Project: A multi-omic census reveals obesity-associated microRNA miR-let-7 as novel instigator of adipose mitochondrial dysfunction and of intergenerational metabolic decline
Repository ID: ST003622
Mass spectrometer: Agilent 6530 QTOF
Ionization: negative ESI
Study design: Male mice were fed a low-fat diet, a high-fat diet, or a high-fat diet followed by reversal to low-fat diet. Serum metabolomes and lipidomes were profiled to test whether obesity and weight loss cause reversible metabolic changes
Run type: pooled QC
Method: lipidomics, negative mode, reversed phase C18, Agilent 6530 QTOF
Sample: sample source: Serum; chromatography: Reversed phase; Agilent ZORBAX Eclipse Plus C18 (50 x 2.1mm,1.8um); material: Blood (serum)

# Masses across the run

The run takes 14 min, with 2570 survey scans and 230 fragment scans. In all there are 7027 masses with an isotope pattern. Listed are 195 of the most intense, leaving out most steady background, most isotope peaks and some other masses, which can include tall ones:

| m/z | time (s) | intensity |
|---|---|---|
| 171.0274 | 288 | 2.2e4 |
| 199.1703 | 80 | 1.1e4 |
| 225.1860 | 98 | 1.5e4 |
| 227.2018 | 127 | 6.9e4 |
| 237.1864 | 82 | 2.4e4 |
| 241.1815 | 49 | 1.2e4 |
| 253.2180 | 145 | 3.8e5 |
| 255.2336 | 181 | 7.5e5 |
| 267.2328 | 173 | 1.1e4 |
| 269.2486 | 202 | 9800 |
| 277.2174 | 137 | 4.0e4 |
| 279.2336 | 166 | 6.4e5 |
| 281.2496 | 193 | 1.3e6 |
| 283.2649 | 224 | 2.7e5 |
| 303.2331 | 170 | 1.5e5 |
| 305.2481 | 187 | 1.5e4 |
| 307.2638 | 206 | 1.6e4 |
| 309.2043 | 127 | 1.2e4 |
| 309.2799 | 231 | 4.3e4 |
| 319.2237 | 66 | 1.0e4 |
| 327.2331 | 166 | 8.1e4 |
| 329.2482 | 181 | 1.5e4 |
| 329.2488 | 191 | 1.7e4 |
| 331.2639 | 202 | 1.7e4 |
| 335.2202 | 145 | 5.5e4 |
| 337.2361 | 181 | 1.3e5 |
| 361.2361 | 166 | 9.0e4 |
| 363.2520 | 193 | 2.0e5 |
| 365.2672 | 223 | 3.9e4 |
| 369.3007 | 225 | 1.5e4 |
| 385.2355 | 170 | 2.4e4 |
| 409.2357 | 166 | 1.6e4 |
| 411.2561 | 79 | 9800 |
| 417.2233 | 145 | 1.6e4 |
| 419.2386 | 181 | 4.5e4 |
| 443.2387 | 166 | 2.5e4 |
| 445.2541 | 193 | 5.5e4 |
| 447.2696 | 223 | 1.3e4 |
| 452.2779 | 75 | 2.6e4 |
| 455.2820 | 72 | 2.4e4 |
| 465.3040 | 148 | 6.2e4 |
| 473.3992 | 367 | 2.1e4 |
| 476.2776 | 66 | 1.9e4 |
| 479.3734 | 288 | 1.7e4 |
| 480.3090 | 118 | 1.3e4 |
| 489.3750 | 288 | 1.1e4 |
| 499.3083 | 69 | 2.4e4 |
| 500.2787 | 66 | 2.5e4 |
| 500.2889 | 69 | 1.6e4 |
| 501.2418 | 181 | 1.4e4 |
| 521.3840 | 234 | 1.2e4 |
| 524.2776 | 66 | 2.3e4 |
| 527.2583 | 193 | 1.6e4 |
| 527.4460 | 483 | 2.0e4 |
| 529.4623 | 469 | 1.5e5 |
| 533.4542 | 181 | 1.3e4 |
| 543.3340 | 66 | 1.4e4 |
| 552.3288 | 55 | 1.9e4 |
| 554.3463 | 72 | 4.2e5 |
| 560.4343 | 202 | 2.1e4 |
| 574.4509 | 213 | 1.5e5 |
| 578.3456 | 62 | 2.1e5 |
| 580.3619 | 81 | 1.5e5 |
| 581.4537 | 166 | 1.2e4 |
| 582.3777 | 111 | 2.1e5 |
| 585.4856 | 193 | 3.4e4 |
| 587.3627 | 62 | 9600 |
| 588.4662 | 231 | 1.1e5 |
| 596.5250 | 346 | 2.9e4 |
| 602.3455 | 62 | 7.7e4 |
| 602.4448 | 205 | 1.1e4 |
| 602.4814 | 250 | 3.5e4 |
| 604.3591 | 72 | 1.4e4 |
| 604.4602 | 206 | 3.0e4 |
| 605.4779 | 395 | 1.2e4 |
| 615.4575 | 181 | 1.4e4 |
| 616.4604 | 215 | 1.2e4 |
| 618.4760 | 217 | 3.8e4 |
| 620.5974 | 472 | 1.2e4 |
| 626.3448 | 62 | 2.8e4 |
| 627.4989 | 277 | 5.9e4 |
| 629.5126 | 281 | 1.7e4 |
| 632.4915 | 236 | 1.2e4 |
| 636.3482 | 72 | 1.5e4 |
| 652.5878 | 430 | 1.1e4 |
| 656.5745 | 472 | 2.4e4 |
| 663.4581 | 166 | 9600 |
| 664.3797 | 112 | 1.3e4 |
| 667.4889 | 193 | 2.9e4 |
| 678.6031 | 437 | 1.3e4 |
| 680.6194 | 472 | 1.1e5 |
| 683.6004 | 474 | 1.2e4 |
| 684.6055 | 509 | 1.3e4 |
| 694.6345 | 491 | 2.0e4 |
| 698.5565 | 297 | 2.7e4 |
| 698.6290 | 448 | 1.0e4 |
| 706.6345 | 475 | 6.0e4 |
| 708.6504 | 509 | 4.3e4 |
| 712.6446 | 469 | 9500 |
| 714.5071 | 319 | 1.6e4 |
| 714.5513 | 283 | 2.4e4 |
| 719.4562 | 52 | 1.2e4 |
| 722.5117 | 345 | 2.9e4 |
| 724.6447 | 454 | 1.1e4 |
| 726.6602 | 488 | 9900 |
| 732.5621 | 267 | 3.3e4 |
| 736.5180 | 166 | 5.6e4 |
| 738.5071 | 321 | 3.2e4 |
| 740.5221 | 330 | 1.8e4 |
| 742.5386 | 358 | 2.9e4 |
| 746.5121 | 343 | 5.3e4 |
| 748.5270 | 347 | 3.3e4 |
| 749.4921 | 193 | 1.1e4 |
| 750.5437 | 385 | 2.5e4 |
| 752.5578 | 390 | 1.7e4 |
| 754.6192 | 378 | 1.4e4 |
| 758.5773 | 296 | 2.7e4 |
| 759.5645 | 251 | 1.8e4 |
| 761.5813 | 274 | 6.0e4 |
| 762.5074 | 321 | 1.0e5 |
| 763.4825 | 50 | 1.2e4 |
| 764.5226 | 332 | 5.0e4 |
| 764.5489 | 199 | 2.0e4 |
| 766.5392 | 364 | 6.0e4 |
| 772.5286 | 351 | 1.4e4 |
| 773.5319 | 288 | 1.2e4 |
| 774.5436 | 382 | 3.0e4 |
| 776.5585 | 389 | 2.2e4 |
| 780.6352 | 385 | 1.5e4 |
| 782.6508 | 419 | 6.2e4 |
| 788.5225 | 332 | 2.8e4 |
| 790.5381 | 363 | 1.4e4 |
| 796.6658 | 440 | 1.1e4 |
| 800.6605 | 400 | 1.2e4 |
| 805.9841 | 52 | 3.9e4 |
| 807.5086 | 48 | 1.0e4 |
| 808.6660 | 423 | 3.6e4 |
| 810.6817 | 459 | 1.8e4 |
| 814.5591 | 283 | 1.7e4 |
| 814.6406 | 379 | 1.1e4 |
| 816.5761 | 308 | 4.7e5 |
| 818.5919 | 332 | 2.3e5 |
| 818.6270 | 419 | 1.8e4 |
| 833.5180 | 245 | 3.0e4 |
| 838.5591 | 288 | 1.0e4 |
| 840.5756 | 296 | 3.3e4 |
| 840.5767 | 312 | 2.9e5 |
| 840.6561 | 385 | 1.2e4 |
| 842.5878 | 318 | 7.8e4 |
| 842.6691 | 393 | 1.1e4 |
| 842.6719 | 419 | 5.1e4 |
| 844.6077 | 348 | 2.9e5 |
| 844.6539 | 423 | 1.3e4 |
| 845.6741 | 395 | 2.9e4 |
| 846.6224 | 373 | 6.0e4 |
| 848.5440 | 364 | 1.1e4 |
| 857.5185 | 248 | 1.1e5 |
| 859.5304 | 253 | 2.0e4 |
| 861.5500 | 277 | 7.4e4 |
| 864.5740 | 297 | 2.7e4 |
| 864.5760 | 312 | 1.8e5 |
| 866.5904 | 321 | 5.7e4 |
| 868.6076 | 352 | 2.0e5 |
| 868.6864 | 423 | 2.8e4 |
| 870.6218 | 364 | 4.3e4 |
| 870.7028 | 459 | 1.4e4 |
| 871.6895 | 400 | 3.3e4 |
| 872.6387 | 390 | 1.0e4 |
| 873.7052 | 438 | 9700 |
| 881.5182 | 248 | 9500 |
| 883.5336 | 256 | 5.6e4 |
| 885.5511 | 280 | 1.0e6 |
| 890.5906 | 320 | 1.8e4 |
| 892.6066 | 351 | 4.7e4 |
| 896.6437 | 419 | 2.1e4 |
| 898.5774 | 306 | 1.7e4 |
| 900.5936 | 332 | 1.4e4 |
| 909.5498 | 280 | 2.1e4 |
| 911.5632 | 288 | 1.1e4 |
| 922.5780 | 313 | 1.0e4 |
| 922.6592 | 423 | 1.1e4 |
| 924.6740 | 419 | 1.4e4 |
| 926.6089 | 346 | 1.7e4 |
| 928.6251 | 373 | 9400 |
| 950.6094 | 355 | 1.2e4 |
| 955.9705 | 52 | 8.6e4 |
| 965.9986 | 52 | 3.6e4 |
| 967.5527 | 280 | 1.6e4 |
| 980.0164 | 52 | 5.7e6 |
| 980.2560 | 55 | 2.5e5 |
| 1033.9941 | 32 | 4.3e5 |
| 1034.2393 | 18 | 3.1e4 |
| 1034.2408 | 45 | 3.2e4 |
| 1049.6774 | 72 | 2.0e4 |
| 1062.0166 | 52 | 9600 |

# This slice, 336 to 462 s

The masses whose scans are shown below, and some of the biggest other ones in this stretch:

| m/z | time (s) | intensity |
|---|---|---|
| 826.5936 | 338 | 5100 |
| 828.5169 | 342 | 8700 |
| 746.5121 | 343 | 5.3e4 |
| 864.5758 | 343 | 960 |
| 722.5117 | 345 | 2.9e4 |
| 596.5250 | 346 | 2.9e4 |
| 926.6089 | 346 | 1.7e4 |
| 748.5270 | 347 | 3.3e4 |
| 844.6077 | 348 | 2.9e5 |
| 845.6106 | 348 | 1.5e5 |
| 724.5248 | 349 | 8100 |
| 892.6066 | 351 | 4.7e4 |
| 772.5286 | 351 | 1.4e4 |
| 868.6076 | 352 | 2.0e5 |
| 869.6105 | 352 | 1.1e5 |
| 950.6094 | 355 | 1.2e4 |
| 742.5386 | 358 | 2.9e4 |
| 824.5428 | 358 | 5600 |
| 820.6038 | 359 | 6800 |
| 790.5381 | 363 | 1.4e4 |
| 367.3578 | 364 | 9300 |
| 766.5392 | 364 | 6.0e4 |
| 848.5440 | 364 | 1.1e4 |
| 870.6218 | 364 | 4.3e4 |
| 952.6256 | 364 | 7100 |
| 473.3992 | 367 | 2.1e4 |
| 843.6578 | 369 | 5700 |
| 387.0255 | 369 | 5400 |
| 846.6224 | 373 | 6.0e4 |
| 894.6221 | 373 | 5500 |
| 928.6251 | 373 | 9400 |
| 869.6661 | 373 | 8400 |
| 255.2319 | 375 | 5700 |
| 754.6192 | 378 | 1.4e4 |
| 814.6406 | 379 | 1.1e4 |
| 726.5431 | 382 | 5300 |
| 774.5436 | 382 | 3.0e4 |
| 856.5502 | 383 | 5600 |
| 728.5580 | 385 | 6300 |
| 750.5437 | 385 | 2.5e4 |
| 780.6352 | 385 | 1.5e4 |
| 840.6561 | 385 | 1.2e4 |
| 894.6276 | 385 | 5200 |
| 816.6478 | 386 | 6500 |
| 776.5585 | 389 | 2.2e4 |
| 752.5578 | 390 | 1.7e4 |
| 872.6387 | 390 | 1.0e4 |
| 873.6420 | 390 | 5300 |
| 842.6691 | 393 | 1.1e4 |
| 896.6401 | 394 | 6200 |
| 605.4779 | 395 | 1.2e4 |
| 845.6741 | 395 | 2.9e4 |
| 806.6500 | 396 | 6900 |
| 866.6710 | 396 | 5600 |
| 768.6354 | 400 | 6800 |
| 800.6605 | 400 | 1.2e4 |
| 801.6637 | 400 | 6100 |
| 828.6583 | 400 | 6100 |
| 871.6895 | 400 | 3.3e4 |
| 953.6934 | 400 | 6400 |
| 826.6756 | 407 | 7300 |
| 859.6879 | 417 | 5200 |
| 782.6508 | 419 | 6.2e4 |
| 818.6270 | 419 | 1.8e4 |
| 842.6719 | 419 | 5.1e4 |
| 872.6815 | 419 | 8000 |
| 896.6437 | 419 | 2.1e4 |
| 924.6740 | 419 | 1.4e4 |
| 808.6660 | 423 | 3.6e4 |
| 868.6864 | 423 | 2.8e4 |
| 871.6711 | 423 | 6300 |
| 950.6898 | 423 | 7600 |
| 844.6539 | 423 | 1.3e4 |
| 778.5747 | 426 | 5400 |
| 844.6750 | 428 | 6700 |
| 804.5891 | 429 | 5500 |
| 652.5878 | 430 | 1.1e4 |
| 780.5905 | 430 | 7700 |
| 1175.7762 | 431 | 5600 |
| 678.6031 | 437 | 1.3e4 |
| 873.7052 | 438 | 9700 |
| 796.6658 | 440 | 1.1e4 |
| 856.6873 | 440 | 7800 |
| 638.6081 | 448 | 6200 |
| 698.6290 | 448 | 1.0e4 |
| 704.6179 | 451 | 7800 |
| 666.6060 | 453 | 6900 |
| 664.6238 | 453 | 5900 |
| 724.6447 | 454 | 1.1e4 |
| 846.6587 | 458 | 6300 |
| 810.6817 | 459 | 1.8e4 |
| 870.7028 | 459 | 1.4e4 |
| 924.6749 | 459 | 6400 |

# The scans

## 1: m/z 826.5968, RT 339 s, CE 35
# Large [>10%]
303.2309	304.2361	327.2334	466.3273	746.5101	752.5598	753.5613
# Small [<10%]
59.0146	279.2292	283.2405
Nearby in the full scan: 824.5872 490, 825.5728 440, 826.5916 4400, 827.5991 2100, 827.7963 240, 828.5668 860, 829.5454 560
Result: [M+CH3COO]- of C44H82NO7P. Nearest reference: PC O-36:4; the fit is partial. Belongs to ether phosphatidylcholine.
Annotated peaks: 303.2309 C20H31O2-; 466.3273 C23H49NO6P-

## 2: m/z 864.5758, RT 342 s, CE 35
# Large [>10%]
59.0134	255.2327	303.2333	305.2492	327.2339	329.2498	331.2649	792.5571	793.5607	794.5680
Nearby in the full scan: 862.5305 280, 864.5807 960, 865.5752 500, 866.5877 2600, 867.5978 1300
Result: Lipid: PC 16:0_22:6 (C46H80NO8P, [M+CH3COO]-).
Annotated peaks: 59.0134 C2H3O2-; 255.2327 C16H31O2-; 303.2333 C20H31O2-; 305.2492 C20H33O2-; 327.2339 C22H31O2-; 329.2498 C22H33O2-; 331.2649 C22H35O2-; 794.5680 C45H81NO8P-

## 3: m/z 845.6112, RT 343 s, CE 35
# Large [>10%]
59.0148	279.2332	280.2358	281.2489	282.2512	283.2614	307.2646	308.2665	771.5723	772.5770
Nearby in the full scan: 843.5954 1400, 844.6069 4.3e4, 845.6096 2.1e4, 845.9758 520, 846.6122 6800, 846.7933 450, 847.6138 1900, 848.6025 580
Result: Likely formula C44H84NO8P ([M+CH3COO]-, ion C46H87NO10P-). (p = 0.90) Likely class: Glycerophospholipids. What was isolated is the M+1 isotope of that ion.

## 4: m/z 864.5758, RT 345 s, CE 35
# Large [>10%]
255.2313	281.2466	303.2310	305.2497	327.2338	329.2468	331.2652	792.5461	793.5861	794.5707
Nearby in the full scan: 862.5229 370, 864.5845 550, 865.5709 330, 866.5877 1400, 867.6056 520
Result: Level 3: PC 38:6 | C46H80NO8P | [M+CH3COO]-. Sum composition; the individual chains are not resolved.
Annotated peaks: 255.2313 C16H31O2-; 281.2466 C18H33O2-; 303.2310 C20H31O2-; 305.2497 C20H33O2-; 327.2338 C22H31O2-; 329.2468 C22H33O2-; 331.2652 C22H35O2-; 794.5707 C45H81NO8P-

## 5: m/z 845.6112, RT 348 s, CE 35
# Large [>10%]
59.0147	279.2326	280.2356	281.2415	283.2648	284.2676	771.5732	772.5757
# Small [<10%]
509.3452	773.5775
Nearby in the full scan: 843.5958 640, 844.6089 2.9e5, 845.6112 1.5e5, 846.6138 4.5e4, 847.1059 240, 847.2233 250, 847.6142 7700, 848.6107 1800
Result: Likely formula C44H84NO8P ([M+CH3COO]-, ion C46H87NO10P-). (p = 0.91) Likely class: Glycerophospholipids. What was isolated is the M+1 isotope of that ion.

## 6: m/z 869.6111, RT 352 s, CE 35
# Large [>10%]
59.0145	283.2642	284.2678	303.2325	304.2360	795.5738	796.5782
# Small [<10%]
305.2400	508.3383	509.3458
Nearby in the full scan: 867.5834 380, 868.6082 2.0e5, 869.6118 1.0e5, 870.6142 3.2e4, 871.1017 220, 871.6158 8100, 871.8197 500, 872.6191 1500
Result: Likely formula C46H84NO8P ([M+CH3COO]-, ion C48H87NO10P-). (p = 0.91) Likely class: Glycerophospholipids. What was isolated is the M+1 isotope of that ion.

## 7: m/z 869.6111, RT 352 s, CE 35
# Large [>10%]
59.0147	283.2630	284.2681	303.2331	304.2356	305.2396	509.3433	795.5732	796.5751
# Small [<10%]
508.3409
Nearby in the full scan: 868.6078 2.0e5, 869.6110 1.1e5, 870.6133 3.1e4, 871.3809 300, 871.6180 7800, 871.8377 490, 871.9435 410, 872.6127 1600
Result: Likely formula C46H84NO8P ([M+CH3COO]-, ion C48H87NO10P-). (p = 0.91) Likely class: Glycerophospholipids. What was isolated is the M+1 isotope of that ion.

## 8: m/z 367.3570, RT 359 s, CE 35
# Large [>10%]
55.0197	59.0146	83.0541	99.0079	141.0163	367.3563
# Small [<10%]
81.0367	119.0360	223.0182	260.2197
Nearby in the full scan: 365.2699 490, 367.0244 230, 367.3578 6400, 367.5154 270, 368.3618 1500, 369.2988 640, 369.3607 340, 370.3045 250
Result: Low-mass fragments fit 59.0146 C2H3O2-, 55.0197 C3H3O-.

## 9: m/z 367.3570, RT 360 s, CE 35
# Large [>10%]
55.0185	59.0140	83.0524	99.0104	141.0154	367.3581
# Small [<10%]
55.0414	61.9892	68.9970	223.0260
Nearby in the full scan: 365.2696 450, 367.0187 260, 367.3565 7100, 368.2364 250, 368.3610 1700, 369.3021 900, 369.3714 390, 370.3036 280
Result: Low-mass fragments fit 59.0140 C2H3O2-, 55.0185 C3H3O-.

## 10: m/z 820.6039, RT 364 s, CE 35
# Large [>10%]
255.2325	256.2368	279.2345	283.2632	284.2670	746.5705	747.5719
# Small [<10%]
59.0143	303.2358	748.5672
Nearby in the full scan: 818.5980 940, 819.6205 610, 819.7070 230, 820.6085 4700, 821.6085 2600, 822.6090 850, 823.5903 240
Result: Lipid: PC 16:0_18:0 (C42H84NO8P, [M+CH3COO]-).
Annotated peaks: 59.0143 C2H3O2-; 255.2325 C16H31O2-; 279.2345 C18H31O2-; 283.2632 C18H35O2-; 303.2358 C20H31O2-; 746.5705 C41H81NO8P-

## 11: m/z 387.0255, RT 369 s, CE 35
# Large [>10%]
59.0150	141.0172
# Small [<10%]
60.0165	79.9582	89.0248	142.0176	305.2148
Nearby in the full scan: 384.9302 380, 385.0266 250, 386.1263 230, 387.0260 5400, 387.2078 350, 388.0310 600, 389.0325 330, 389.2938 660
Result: Reads as salt cluster ion (C10H15O10Na4-). (p = 0.80)

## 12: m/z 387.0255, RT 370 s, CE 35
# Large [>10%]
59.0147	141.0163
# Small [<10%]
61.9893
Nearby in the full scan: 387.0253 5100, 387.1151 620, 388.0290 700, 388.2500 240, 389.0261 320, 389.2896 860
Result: Reads as salt cluster ion (C10H15O10Na4-). (p = 0.80)

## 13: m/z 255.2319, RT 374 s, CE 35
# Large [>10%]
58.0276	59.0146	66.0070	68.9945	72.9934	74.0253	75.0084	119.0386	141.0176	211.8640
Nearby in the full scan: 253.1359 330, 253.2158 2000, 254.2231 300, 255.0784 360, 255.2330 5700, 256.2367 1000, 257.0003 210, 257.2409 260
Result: Best ion formula, uncertain: C16H31O2-. Some main peaks are unassigned, so the spectrum may be mixed.

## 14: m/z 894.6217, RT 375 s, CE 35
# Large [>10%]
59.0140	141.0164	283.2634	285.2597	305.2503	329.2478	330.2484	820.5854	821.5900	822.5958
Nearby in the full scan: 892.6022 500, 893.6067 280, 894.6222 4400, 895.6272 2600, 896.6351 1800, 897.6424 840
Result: Level 3: PC 18:0_22:5 | C48H86NO8P | [M+CH3COO]-.
Annotated peaks: 59.0140 C2H3O2-; 283.2634 C18H35O2-; 285.2597 C21H33-; 305.2503 C20H33O2-; 329.2478 C22H33O2-; 820.5854 C47H83NO8P-

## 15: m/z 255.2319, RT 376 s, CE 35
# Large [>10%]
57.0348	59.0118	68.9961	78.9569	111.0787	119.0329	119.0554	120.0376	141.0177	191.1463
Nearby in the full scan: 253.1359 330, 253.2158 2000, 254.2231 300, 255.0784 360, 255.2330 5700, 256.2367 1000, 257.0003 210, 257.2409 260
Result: Best ion formula, uncertain: C16H31O2-. Some main peaks are unassigned, so the spectrum may be mixed.

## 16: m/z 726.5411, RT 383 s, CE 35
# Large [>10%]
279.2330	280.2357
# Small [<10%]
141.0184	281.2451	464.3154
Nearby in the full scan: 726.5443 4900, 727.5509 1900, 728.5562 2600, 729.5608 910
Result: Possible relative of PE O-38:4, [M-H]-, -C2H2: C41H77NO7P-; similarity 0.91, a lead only.

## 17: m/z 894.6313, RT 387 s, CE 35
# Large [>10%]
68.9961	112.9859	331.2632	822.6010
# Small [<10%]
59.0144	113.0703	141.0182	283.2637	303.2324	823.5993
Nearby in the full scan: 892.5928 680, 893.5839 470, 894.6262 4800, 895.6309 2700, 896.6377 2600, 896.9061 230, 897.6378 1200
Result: Composition C48H87F3NO10-; not identified further. (p = 0.96). Likely class: Sphingolipids. This ion alone may not settle the call.
Annotated peaks: 68.9961 CF3-; 112.9859 C2F3O2-

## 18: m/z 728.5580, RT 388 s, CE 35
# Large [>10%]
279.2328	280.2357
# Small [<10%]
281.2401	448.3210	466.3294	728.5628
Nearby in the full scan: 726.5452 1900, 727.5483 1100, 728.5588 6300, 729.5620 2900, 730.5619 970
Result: Likely formula C41H80NO7P ([M-H]-, ion C41H79NO7P-). (p = 0.99). Likely class: Glycerophospholipids.
Annotated peaks: 279.2328 C18H31O2-; 466.3294 C23H49NO6P-; 728.5628 C41H79NO7P- precursor

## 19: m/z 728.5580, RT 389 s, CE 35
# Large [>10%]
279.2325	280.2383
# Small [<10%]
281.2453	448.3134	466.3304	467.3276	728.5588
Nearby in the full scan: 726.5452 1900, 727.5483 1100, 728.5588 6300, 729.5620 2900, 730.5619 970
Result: Likely formula C41H80NO7P ([M-H]-, ion C41H79NO7P-). (p = 0.99). Likely class: Glycerophospholipids.
Annotated peaks: 279.2325 C18H31O2-; 466.3304 C23H49NO6P-; 728.5588 C41H79NO7P- precursor

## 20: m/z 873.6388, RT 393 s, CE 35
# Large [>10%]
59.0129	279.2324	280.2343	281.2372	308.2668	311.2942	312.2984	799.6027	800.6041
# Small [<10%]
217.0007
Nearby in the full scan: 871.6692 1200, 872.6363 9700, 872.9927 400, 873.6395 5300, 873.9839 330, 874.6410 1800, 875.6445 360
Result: Composition C48H91NO10P-; not identified further. (p = 0.97) Likely class: Glycerophospholipids. What was isolated is the M+1 isotope of that ion.

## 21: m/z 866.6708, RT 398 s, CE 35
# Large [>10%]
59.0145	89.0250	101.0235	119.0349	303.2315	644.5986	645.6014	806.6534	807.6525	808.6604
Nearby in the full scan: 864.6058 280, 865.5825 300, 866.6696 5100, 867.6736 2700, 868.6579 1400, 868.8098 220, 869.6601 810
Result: Composition C50H92NO10-; not identified further. (p = 0.94). Likely class: Sphingolipids.
Annotated peaks: 59.0145 C2H3O2-; 89.0250 C3H5O3-; 101.0235 C4H5O3-; 119.0349 C4H7O4-; 303.2315 C20H31O2-; 644.5986 C42H78NO3-; 806.6534 C48H88NO8-; 808.6604 C48H90NO8-

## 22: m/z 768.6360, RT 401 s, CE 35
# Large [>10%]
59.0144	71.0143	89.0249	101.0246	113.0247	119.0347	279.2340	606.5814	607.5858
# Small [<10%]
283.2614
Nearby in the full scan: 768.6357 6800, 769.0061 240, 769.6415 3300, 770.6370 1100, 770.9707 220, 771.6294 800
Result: Ion C45H86NO8-; neutral C45H87NO8, RDBE 3; structure open.
Annotated peaks: 59.0144 C2H3O2-; 71.0143 C3H3O2-; 89.0249 C3H5O3-; 101.0246 C4H5O3-; 113.0247 C5H5O3-; 119.0347 C4H7O4-; 279.2340 C18H31O2-; 606.5814 C39H76NO3-

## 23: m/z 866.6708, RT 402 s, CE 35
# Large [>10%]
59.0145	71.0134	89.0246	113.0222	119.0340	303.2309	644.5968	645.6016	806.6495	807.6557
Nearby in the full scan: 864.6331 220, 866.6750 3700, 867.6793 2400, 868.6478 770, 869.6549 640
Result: Likely formula C48H89NO8 ([M+CH3COO]-, ion C50H92NO10-). (p = 0.91). Likely class: Sphingolipids.
Annotated peaks: 59.0145 C2H3O2-; 71.0134 C3H3O2-; 89.0246 C3H5O3-; 119.0340 C4H7O4-; 303.2309 C20H31O2-; 644.5968 C42H78NO3-; 645.6016 C39H81O6-; 806.6495 C48H88NO8-

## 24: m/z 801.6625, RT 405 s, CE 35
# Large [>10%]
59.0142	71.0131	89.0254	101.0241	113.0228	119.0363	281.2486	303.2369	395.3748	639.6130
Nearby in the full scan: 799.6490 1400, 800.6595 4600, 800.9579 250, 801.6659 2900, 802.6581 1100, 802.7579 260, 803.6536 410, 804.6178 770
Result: Precursor loses C6H10O5 to 639.6130. Low-mass fragments fit 71.0131 C3H3O2-, 59.0142 C2H3O2-.

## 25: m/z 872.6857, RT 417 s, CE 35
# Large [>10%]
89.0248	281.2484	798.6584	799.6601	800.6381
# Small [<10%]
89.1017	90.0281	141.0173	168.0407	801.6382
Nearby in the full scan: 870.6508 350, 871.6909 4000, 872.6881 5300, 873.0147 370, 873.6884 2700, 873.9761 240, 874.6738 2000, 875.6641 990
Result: Probably HexCer 41:1;O3, C47H91NO9, as [M+CH3COO]-. (p = 0.86).
Annotated peaks: 89.0248 C3H5O3-; 281.2484 C18H33O2-; 799.6601 C47H91O9-; 800.6381 C49H86NO7-

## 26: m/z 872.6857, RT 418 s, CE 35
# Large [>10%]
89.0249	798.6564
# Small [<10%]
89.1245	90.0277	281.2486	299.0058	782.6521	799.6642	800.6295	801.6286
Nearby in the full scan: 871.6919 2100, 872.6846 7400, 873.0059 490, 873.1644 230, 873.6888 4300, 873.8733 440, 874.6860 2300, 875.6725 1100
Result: Probably HexCer 41:1;O3, C47H91NO9, as [M+CH3COO]-. (p = 0.87).
Annotated peaks: 89.0249 C3H5O3-; 281.2486 C18H33O2-; 799.6642 C47H91O9-; 800.6295 C45H86NO10-

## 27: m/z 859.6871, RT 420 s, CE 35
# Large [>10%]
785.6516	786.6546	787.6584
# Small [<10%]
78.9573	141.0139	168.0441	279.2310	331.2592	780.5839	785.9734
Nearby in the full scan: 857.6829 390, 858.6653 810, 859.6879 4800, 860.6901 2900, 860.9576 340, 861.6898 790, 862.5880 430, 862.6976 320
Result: Lipid SM 41:1;O2 (C46H93N2O6P, [M+CH3COO]-); chains and positions are not fixed. (p = 0.93).
Annotated peaks: 785.6516 C45H90N2O6P-

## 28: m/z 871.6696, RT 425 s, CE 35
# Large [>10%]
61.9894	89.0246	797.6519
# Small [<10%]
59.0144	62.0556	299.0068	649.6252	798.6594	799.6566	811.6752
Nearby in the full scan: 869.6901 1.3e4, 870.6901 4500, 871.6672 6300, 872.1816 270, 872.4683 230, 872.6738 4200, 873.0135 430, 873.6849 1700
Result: Low-mass fragments fit 89.0246 C3H5O3-, 59.0144 C2H3O2-.

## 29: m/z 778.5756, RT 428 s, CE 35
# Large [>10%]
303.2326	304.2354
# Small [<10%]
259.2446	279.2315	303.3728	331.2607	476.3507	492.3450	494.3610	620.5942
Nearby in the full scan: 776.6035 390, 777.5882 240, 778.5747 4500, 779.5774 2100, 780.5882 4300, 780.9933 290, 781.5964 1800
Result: Likely formula C45H82NO7P ([M-H]-, ion C45H81NO7P-). (p = 0.95). Likely class: Glycerophospholipids.
Annotated peaks: 259.2446 C19H31-; 303.2326 C20H31O2-; 492.3450 C25H51NO6P-; 494.3610 C25H53NO6P-

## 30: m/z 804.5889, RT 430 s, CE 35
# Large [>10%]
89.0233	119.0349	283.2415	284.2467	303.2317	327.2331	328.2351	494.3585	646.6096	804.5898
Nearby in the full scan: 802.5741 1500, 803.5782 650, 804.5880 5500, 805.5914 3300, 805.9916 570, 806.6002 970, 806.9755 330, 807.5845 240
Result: Likely formula C47H84NO7P ([M-H]-, ion C47H83NO7P-). (p = 0.91). Likely class: Glycerophospholipids.
Annotated peaks: 89.0233 C3H5O3-; 119.0349 C4H7O4-; 283.2415 C21H31-; 303.2317 C20H31O2-; 494.3585 C25H53NO6P-; 804.5898 C47H83NO7P- precursor

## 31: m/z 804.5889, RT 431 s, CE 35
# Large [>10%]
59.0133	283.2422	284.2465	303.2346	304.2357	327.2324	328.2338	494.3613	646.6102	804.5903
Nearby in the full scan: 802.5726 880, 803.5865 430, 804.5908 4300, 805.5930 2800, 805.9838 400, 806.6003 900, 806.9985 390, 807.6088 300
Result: Likely formula C47H84NO7P ([M-H]-, ion C47H83NO7P-). (p = 0.91). Likely class: Glycerophospholipids.
Annotated peaks: 59.0133 C2H3O2-; 283.2422 C21H31-; 303.2346 C20H31O2-; 804.5903 C47H83NO7P- precursor

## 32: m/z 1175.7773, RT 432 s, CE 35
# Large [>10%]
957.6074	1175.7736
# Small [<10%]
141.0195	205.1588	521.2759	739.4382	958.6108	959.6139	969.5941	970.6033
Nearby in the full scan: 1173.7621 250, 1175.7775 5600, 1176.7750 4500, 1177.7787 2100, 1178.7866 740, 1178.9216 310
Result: [M-H]- of C73H108O12; best candidate, uncertain: Antioxidant 1010, CC(C)(C)c1cc(CCC(=O)OCC(COC(=O)CCc2cc(C(C)(C)C)c(O)c(C(C)(C)C)c2)(COC(=O)CCc2cc(C(C)(C)C)c(O)c(C(C)(C)C)c2)COC(=O)CCc2cc(C(C)(C)C)c(O)c(C(C)(C)C)c2)cc(C(C)(C)C)c1O. (p = 0.58). Likely class: Carboxylic acids and derivatives.
Ranked candidates for C73H108O12 [M-H]-: Antioxidant 1010, CC(C)(C)c1cc(CCC(=O)OCC(COC(=O)CCc2cc(C(C)(C)C)c(O)c(C(C)(C)C)c2)(COC(=O)CCc2cc(C(C)(C)C)c(O)c(C(C)(C)C)c2)COC(=O)CCc2cc(C(C)(C)C)c(O)c(C(C)(C)C)c2)cc(C(C)(C)C)c1O, p=58%; CC(C)(C)c1cc(CCC(=O)OCC(COC(=O)CCc2cc(C(C)(C)C)c(O)c(C(C)(C)C)c2)(COC(=O)CCc2ccc(C(C)(C)C)c(O)c2C(C)(C)C)COC(=O)CCc2ccc(C(C)(C)C)c(O)c2C(C)(C)C)cc(C(C)(C)C)c1O, p=8%; CC(C)Cc1cc(CCC(=O)OCC(COC(=O)CCc2cc(CC(C)C)c(O)c(CC(C)C)c2)(COC(=O)CCc2cc(C(C)(C)C)c(O)c(C(C)(C)C)c2)COC(=O)CCc2cc(C(C)(C)C)c(O)c(C(C)(C)C)c2)cc(CC(C)C)c1O, p=4%; something else, p=30%
Annotated peaks: 205.1588 C14H21O-; 957.6074 C58H85O11-; 1175.7736 C73H107O12- precursor

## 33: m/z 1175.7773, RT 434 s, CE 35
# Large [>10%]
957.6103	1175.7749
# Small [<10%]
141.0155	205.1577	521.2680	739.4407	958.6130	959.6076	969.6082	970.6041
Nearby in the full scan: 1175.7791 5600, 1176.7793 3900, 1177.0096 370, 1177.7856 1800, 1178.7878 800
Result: [M-H]- of C73H108O12; best candidate, uncertain: Antioxidant 1010, CC(C)(C)c1cc(CCC(=O)OCC(COC(=O)CCc2cc(C(C)(C)C)c(O)c(C(C)(C)C)c2)(COC(=O)CCc2cc(C(C)(C)C)c(O)c(C(C)(C)C)c2)COC(=O)CCc2cc(C(C)(C)C)c(O)c(C(C)(C)C)c2)cc(C(C)(C)C)c1O. (p = 0.58). Likely class: Carboxylic acids and derivatives.
Ranked candidates for C73H108O12 [M-H]-: Antioxidant 1010, CC(C)(C)c1cc(CCC(=O)OCC(COC(=O)CCc2cc(C(C)(C)C)c(O)c(C(C)(C)C)c2)(COC(=O)CCc2cc(C(C)(C)C)c(O)c(C(C)(C)C)c2)COC(=O)CCc2cc(C(C)(C)C)c(O)c(C(C)(C)C)c2)cc(C(C)(C)C)c1O, p=58%; CC(C)Cc1cc(CCC(=O)OCC(COC(=O)CCc2cc(CC(C)C)c(O)c(CC(C)C)c2)(COC(=O)CCc2cc(C(C)(C)C)c(O)c(C(C)(C)C)c2)COC(=O)CCc2cc(C(C)(C)C)c(O)c(C(C)(C)C)c2)cc(CC(C)C)c1O, p=9%; CC(C)Cc1cc(CCC(=O)OCC(COC(=O)CCc2cc(CC(C)C)c(O)c(C(C)(C)C)c2)(COC(=O)CCc2cc(CC(C)C)c(O)c(C(C)(C)C)c2)COC(=O)CCc2cc(CC(C)C)c(O)c(C(C)(C)C)c2)cc(C(C)(C)C)c1O, p=4%; something else, p=29%
Annotated peaks: 957.6103 C58H85O11-; 959.6076 C61H83O9-; 969.6082 C59H85O11-; 1175.7749 C73H107O12- precursor

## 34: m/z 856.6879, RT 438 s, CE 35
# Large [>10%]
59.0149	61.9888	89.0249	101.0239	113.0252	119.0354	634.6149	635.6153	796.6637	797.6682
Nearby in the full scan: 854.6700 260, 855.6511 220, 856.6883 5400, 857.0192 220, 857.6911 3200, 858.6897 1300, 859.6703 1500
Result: Composition C49H94NO10-; not identified further. (p = 1.00).
Annotated peaks: 59.0149 C2H3O2-; 89.0249 C3H5O3-; 101.0239 C4H5O3-; 113.0252 C5H5O3-; 119.0354 C4H7O4-; 634.6149 C41H80NO3-; 796.6637 C47H90NO8-

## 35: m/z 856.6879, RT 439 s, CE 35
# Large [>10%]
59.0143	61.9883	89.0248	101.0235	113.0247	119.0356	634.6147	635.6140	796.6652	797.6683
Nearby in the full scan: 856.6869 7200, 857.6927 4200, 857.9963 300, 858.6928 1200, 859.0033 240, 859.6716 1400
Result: Composition C49H94NO10-; not identified further. (p = 1.00).
Annotated peaks: 59.0143 C2H3O2-; 89.0248 C3H5O3-; 101.0235 C4H5O3-; 113.0247 C5H5O3-; 119.0356 C4H7O4-; 634.6147 C41H80NO3-; 796.6652 C47H90NO8-

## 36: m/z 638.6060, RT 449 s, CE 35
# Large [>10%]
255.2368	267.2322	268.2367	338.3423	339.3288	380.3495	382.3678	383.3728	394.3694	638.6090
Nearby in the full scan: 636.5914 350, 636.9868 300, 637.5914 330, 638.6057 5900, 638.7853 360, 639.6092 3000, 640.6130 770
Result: Lipid Cer 40:0;O3 (C40H81NO4, [M-H]-); chains and positions are not fixed. This ion alone may not settle the call. (p = 0.90).
Annotated peaks: 267.2322 C17H31O2-; 338.3423 C22H44NO-; 339.3288 C22H43O2-; 382.3678 C24H48NO2-; 394.3694 C25H48NO2-; 638.6090 C40H80NO4- precursor

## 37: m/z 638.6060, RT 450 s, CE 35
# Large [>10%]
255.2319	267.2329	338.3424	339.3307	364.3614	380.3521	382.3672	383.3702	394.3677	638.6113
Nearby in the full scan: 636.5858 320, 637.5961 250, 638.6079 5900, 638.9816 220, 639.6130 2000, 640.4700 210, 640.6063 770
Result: Lipid Cer 40:0;O3 (C40H81NO4, [M-H]-); chains and positions are not fixed. This ion alone may not settle the call. (p = 0.93).
Annotated peaks: 255.2319 C16H31O2-; 267.2329 C17H31O2-; 338.3424 C22H44NO-; 364.3614 C24H46NO-; 380.3521 C24H46NO2-; 382.3672 C24H48NO2-; 394.3677 C25H48NO2-; 638.6113 C40H80NO4- precursor

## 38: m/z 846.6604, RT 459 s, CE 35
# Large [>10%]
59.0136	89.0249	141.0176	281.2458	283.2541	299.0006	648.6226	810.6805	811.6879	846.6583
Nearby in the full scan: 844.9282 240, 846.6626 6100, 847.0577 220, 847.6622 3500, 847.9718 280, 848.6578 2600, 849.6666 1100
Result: Probably HexCer 42:1;O2, C48H93NO8, as [M+Cl]-. This ion alone may not settle the call. (p = 0.80).
Annotated peaks: 59.0136 C2H3O2-; 89.0249 C3H5O3-; 281.2458 C18H33O2-; 648.6226 C43H83ClN-; 810.6805 C48H92NO8-; 846.6583 C48H93ClNO8- precursor

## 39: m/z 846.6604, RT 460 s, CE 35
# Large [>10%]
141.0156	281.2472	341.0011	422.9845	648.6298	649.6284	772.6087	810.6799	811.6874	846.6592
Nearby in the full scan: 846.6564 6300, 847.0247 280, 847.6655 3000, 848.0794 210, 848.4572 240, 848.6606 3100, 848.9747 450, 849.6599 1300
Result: Best ion formula, uncertain: C48H93ClNO8-. This ion alone may not settle the call.

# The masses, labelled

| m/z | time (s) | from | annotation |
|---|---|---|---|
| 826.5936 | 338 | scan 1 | tentatively PC O-36:4 or an isomer, C44H82NO7P [M+CH3COO]- |
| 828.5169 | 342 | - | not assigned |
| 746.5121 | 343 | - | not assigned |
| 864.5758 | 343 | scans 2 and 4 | PC 16:0_22:6, C46H80NO8P [M+CH3COO]- |
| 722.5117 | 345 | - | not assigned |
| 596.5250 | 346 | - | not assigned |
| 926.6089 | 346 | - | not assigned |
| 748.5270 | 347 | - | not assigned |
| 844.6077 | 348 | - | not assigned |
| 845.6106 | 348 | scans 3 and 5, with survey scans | probably an isotope peak of 844.6077 |
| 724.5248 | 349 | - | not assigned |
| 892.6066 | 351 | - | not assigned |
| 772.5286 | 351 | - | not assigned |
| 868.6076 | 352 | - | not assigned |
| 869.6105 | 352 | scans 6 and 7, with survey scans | probably an isotope peak of 868.6076 |
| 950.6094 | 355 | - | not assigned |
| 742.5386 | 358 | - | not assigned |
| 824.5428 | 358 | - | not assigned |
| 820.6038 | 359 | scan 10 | PC 16:0_18:0, C42H84NO8P [M+CH3COO]- |
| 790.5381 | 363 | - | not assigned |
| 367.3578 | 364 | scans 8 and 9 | not assigned |
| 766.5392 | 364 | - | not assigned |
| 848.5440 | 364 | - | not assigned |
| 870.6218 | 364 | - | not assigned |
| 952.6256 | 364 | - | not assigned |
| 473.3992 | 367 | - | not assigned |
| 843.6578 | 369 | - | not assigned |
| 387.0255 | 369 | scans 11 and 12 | probably a salt cluster ion |
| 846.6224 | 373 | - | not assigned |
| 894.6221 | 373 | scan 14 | PC 18:0_22:5, C48H86NO8P [M+CH3COO]- |
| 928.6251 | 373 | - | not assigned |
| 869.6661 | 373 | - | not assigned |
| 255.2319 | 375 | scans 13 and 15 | tentatively C16H31O2- (the spectrum may be mixed) |
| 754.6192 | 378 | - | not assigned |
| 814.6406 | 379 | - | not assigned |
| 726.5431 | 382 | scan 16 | not assigned |
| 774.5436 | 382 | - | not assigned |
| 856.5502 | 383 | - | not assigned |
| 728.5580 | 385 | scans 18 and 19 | probably C41H80NO7P [M-H]- |
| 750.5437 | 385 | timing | probably [M+Na-2H]- of the molecule that gives 728.5580 (C41H80NO7P) |
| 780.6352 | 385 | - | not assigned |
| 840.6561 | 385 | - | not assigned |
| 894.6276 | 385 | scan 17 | probably C48H87F3NO10- |
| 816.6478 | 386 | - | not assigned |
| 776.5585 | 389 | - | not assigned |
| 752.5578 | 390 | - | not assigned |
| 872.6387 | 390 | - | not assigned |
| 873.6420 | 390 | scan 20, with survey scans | probably an isotope peak of 872.6387 |
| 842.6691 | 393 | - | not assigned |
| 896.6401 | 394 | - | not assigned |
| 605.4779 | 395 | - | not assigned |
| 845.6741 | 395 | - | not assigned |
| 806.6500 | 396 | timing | probably [M-H]- of the molecule that gives 866.6710 (C48H89NO8) |
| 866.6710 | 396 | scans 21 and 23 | probably C48H89NO8 [M+CH3COO]- |
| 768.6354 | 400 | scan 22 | C45H86NO8- |
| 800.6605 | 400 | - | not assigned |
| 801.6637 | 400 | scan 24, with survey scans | probably an isotope peak of 800.6605 |
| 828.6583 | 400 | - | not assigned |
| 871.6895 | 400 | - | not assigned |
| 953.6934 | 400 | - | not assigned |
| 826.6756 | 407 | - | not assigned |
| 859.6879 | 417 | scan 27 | SM 41:1;O2, C46H93N2O6P [M+CH3COO]- |
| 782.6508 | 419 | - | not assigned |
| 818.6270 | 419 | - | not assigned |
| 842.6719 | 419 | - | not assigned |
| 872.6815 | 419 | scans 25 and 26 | likely HexCer 41:1;O3, C47H91NO9 [M+CH3COO]- |
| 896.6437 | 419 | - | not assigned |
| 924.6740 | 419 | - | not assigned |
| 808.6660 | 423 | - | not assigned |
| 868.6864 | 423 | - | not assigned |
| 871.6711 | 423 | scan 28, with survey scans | probably an isotope peak of 868.6864 |
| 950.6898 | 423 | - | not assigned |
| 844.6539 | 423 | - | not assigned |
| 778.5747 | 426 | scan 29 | probably C45H82NO7P [M-H]- |
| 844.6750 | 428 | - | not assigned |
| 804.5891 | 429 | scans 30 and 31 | probably C47H84NO7P [M-H]- |
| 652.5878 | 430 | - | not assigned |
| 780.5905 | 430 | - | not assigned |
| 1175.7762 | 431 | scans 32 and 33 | tentatively Antioxidant 1010, C73H108O12 [M-H]-, usually a lab contaminant |
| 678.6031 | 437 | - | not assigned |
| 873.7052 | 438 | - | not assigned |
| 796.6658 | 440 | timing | probably an in-source fragment of the molecule that gives 856.6873 (C49H94NO10-) |
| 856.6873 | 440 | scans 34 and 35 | C49H94NO10- |
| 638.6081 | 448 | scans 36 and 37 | likely Cer 40:0;O3, C40H81NO4 [M-H]- |
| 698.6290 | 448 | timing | probably [M+CH3COO]- of the molecule that gives 638.6081 (likely Cer 40:0;O3) |
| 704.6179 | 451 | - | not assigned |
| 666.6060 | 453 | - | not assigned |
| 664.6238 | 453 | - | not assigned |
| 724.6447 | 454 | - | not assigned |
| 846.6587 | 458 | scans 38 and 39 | likely HexCer 42:1;O2, C48H93NO8 [M+Cl]- |
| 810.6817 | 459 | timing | probably [M-H]- of the molecule that gives 846.6587 (likely HexCer 42:1;O2) |
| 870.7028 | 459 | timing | probably [M+CH3COO]- of the molecule that gives 846.6587 (likely HexCer 42:1;O2) |
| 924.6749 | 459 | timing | probably [M+CF3COO]- of the molecule that gives 846.6587 (likely HexCer 42:1;O2) |

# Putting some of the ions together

- At 385 s, 2 masses probably come from one molecule, C41H80NO7P: 728.5580 [M-H]- and 750.5437 [M+Na-2H]-.
- At 396 s, 2 masses probably come from one molecule, C48H89NO8: 866.6710 [M+CH3COO]- and 806.6500 [M-H]-.
- At 448 s, 2 masses probably come from one molecule, likely Cer 40:0;O3 (C40H81NO4): 638.6081 [M-H]- and 698.6290 [M+CH3COO]-.
- At 458 s, 4 masses probably come from one molecule, likely HexCer 42:1;O2 (C48H93NO8): 846.6587 [M+Cl]-, 810.6817 [M-H]-, 870.7028 [M+CH3COO]- and 924.6749 [M+CF3COO]-.